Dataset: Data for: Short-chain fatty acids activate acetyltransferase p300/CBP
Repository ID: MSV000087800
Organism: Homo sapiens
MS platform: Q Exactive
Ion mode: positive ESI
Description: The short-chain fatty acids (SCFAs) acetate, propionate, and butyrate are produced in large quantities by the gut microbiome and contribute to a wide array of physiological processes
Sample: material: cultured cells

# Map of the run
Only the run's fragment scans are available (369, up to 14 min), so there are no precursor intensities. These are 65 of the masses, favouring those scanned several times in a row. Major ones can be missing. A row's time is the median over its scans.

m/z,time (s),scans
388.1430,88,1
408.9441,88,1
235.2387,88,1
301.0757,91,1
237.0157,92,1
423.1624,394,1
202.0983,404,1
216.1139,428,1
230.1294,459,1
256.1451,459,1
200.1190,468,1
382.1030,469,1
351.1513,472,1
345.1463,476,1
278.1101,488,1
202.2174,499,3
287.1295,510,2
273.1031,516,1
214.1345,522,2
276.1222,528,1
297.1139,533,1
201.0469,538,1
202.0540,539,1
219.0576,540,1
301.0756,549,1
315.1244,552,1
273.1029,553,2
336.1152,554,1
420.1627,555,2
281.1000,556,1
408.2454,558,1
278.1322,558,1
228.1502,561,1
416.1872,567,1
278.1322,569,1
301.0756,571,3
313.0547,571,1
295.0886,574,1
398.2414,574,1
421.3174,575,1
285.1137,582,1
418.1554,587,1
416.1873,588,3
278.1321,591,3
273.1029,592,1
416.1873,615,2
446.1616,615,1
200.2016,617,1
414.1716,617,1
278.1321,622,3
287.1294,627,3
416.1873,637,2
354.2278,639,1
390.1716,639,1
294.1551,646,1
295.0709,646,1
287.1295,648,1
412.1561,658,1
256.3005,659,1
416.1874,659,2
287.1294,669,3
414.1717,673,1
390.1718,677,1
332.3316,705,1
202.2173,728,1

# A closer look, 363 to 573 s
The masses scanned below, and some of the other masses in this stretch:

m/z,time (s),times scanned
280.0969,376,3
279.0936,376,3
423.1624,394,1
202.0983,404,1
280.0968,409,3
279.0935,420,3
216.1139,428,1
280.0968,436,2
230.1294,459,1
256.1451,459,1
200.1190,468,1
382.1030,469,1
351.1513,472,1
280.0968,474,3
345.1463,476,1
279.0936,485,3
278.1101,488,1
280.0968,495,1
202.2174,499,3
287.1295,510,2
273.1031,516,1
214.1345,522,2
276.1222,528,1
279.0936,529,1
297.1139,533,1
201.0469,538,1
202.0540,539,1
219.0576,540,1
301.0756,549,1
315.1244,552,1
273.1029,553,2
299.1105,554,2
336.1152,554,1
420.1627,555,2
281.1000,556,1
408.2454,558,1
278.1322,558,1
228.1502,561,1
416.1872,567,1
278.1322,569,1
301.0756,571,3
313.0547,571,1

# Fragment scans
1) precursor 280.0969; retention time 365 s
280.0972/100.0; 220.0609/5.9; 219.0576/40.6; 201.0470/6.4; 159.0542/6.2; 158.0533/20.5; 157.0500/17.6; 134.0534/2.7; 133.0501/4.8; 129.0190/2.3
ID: Tentative composition C18H16OP+. The selected precursor is its M+1 isotope peak.

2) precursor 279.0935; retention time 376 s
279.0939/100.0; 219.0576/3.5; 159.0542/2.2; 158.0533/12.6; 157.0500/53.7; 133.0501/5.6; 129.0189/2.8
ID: Tentative composition C18H16OP+.

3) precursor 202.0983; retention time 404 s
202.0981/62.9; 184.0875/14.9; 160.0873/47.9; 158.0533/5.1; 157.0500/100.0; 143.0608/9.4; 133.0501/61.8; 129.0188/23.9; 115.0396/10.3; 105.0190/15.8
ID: Losses from the precursor: H2O to 184.0875, C2H2O to 160.0873. Low-mass fragments fit 160.0873 C9H10N3+, 143.0608 C9H7N2+.

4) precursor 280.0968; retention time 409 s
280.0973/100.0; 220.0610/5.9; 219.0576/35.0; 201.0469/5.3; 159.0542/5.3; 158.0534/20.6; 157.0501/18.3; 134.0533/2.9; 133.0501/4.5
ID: Tentative composition C18H16OP+. The selected precursor is its M+1 isotope peak.

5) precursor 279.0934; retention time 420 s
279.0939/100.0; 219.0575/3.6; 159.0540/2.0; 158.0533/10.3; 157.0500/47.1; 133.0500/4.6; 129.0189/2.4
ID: Tentative composition C18H16OP+.

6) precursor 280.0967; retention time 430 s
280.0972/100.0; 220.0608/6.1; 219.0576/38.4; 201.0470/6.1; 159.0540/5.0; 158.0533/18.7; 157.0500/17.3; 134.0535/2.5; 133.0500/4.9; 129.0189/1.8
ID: Tentative composition C18H16OP+. The selected precursor is its M+1 isotope peak.

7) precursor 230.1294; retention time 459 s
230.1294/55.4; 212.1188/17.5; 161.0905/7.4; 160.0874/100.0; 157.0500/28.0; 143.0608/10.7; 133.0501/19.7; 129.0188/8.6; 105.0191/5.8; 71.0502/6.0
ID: Tentative composition C13H16N3O+.
Peak formulas, by exact mass: 230.1294 C13H16N3O+ precursor; 212.1188 C13H14N3+ loss of H2O; 160.0874 C9H10N3+ loss of C4H6O; 143.0608 C9H7N2+ loss of C4H9NO; 71.0502 C4H7O+ loss of C9H9N3

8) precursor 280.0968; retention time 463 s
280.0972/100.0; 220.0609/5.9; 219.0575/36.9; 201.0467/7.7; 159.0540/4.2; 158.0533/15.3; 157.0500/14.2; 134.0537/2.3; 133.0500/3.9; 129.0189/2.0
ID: Tentative composition C18H16OP+. The selected precursor is its M+1 isotope peak.

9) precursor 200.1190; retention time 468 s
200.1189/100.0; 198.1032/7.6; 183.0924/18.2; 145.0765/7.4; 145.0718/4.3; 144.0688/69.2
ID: Tentatively N-(propan-2-ylideneamino)quinolin-2-amine, CC(C)=NNc1ccc2ccccc2n1 (C12H13N3, [M+H]+). Likely class: Quinolines and derivatives.
Structure candidates for C12H13N3 [M+H]+, most likely first: N-(propan-2-ylideneamino)quinolin-2-amine, CC(C)=NNc1ccc2ccccc2n1 (0.61); N-(propan-2-ylideneamino)quinolin-8-amine, CC(C)=NNc1cccc2cccnc12 (0.11); other (0.28)
Peak formulas, by exact mass: 200.1189 C12H14N3+ precursor; 183.0924 C12H11N2+ loss of NH3; 145.0765 C9H9N2+ loss of C3H5N; 144.0688 C9H8N2+•

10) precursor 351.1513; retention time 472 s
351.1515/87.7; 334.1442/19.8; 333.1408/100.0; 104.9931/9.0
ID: Losses from the precursor: H2O to 333.1408. Candidate ion formulas, none certain: C21H20FN2O2+, score 0.20.

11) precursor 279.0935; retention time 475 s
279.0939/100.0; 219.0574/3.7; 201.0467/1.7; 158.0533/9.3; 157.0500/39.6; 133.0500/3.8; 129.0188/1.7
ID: Tentative composition C18H16OP+.

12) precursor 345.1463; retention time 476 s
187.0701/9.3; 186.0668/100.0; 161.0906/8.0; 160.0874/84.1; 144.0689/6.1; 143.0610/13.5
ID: C19H17N6O+; most likely C19H16N6O as [M+H]+. No structure assigned.
Structure candidates for C19H16N6O [M+H]+, most likely first: 1,3-bis[(E)-1H-indol-3-ylmethylideneamino]urea, O=C(NN=Cc1c[nH]c2ccccc12)NN=Cc1c[nH]c2ccccc12 (0.23); O=C(NNc1cccc2cccnc12)NNc1cccc2cccnc12 (in silico) (0.04); O=C(NNc1ccc2ccccc2n1)NNc1ccc2ccccc2n1 (in silico) (0.04); other (0.69)
Peak formulas, by exact mass: 186.0668 C10H8N3O+ loss of C9H9N3; 160.0874 C9H10N3+ loss of C10H7N3O; 143.0610 C9H7N2+

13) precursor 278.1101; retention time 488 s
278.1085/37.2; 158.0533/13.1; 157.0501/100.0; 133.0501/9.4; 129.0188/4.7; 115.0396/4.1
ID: No annotation.

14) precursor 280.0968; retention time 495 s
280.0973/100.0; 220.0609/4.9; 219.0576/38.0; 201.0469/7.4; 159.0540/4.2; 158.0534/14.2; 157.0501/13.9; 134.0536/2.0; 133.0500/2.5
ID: Tentative composition C18H16OP+. The selected precursor is its M+1 isotope peak.

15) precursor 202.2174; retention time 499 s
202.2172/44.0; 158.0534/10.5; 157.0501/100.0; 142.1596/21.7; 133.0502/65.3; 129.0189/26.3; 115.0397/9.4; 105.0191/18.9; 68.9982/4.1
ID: Tentative composition C12H28NO+. This scan alone may not settle the call. Much of the strong signal is not assigned to this ion.

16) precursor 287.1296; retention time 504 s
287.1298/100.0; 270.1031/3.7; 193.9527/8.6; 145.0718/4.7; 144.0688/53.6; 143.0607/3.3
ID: Tentative composition C18H15N4+.
Peak formulas, by exact mass: 287.1298 C18H15N4+ precursor; 270.1031 C18H12N3+ loss of NH3; 144.0688 C9H8N2+•; 143.0607 C9H7N2+ loss of C9H8N2

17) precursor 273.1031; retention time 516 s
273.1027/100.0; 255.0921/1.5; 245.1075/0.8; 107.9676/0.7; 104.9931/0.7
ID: C18H13N2O+; most likely C18H12N2O as [M+H]+. No structure assigned. This scan alone may not settle the call.
Structure candidates for C18H12N2O [M+H]+, most likely first: 3-(quinolin-2-ylmethylidene)-1H-indol-2-one, O=C1Nc2ccccc2C1=Cc1ccc2ccccc2n1 (0.24); other (0.76)
Peak formulas, by exact mass: 273.1027 C18H13N2O+ precursor; 255.0921 C18H11N2+ loss of H2O; 245.1075 C17H13N2+ loss of CO

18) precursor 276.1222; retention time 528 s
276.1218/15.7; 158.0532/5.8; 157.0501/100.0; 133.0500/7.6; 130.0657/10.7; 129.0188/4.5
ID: Tentative composition C13H19NNaO4+.
Peak formulas, by exact mass: 276.1218 C13H19NNaO4+ precursor; 130.0657 C9H8N+

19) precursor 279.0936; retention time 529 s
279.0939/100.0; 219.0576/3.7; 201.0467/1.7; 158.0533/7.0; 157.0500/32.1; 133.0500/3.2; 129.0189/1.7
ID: Tentative composition C18H16OP+.

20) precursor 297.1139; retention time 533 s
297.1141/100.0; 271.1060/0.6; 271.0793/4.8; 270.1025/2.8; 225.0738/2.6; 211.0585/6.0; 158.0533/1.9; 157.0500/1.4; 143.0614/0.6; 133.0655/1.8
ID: Losses from the precursor: HCN to 270.1025. Low-mass fragments fit 143.0614 C9H7N2+.

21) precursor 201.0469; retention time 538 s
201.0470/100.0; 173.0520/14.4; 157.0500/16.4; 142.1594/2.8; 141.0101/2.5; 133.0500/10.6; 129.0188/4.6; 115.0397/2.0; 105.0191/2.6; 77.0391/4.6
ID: Tentative composition C12H10OP+. This scan alone may not settle the call.

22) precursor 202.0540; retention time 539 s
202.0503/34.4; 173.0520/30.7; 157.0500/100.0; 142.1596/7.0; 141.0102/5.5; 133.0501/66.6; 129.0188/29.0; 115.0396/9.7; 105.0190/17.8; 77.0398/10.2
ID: Low-mass fragments fit 115.0396 C5H7O3+.

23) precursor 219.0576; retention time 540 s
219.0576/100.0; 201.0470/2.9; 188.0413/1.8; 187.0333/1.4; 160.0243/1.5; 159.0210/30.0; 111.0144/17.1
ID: Tentative composition C12H12O2P+.

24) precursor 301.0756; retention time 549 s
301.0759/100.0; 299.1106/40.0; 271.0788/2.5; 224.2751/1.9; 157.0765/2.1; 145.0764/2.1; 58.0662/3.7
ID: Tentative composition C18H15NaOP+. This ion alone may not settle the call.

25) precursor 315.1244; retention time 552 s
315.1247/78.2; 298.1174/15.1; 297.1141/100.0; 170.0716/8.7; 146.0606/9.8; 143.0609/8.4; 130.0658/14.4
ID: C19H15N4O+; most likely C19H14N4O as [M+H]+. No structure assigned.
Structure candidates for C19H14N4O [M+H]+, most likely first: O=C(NNc1ccc2ccccc2n1)c1ccc2ccccc2n1 (in silico) (0.16); other (0.84)
Peak formulas, by exact mass: 315.1247 C19H15N4O+ precursor; 297.1141 C19H13N4+ loss of H2O; 170.0716 C10H8N3+ loss of C9H7NO; 146.0606 C9H8NO+ loss of C10H7N3; 143.0609 C9H7N2+ loss of C10H8N2O; 130.0658 C9H8N+ loss of C10H7N3O

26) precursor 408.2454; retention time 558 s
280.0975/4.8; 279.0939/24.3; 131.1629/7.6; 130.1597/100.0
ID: Low-mass fragments fit 130.1597 C8H20N+. Candidate ion formulas, none certain: C25H31FN3O+, score 0.29.

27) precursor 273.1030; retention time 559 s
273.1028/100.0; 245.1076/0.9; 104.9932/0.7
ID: Tentative composition C18H13N2O+.
Peak formulas, by exact mass: 273.1028 C18H13N2O+ precursor; 245.1076 C17H13N2+ loss of CO

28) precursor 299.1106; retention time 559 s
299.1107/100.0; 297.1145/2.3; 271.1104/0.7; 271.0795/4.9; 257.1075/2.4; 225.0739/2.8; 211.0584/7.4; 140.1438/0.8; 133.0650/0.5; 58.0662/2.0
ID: [M+Na]+ of C12H20O7, probably Triethyl citrate, CCOC(=O)CC(O)(CC(=O)OCC)C(=O)OCC.
Structure candidates for C12H20O7 [M+Na]+, most likely first: Triethyl citrate, CCOC(=O)CC(O)(CC(=O)OCC)C(=O)OCC (0.88); other (0.12)
Peak formulas, by exact mass: 299.1107 C12H20NaO7+ precursor; 271.0795 C10H16NaO7+ loss of C2H4; 225.0739 C9H14NaO5+ loss of C3H6O2; 211.0584 C8H12NaO5+ loss of C4H8O2; 133.0650 C9H9O+

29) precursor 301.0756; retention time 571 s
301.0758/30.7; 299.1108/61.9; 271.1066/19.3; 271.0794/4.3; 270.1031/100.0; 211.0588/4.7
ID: Tentative composition C18H15NaOP+. This ion alone may not settle the call.

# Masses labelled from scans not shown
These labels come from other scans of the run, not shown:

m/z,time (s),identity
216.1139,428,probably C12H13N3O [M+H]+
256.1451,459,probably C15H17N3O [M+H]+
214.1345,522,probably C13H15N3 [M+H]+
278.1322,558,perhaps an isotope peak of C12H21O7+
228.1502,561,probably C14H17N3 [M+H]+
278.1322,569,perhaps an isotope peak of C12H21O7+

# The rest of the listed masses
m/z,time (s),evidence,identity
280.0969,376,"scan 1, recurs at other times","perhaps an isotope peak of C18H16OP+ (perhaps background, or a peak's tail)"
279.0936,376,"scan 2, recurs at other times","tentatively C18H16OP+ (perhaps background, or a peak's tail)"
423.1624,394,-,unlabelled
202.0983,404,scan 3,unlabelled
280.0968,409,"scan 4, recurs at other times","perhaps an isotope peak of C18H16OP+ (perhaps background, or a peak's tail)"
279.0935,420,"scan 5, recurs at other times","tentatively C18H16OP+ (perhaps background, or a peak's tail)"
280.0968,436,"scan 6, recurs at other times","perhaps an isotope peak of C18H16OP+ (perhaps background, or a peak's tail)"
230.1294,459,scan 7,tentatively C13H16N3O+
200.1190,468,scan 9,"tentatively N-(propan-2-ylideneamino)quinolin-2-amine, C12H13N3 [M+H]+"
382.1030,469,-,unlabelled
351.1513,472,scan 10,unlabelled
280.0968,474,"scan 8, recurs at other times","perhaps an isotope peak of C18H16OP+ (perhaps background, or a peak's tail)"
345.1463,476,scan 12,probably C19H16N6O [M+H]+
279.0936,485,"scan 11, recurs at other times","tentatively C18H16OP+ (perhaps background, or a peak's tail)"
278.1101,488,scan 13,unlabelled
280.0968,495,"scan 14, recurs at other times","perhaps an isotope peak of C18H16OP+ (perhaps background, or a peak's tail)"
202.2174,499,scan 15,tentatively C12H28NO+ (the spectrum may be mixed)
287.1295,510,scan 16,tentatively C18H15N4+
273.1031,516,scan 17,probably C18H12N2O [M+H]+
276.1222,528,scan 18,tentatively C13H19NNaO4+
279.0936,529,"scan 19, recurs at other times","tentatively C18H16OP+ (perhaps background, or a peak's tail)"
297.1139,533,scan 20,unlabelled
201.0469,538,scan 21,tentatively C12H10OP+
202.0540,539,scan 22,unlabelled
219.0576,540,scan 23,tentatively C12H12O2P+
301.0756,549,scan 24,tentatively C18H15NaOP+
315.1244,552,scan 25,probably C19H14N4O [M+H]+
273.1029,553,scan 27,tentatively C18H13N2O+
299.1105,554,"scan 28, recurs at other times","likely Triethyl citrate, C12H20O7 [M+Na]+, usually a lab contaminant (perhaps background, or a peak's tail)"
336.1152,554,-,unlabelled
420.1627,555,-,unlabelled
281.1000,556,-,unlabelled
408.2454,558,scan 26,unlabelled
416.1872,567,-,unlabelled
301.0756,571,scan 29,tentatively C18H15NaOP+
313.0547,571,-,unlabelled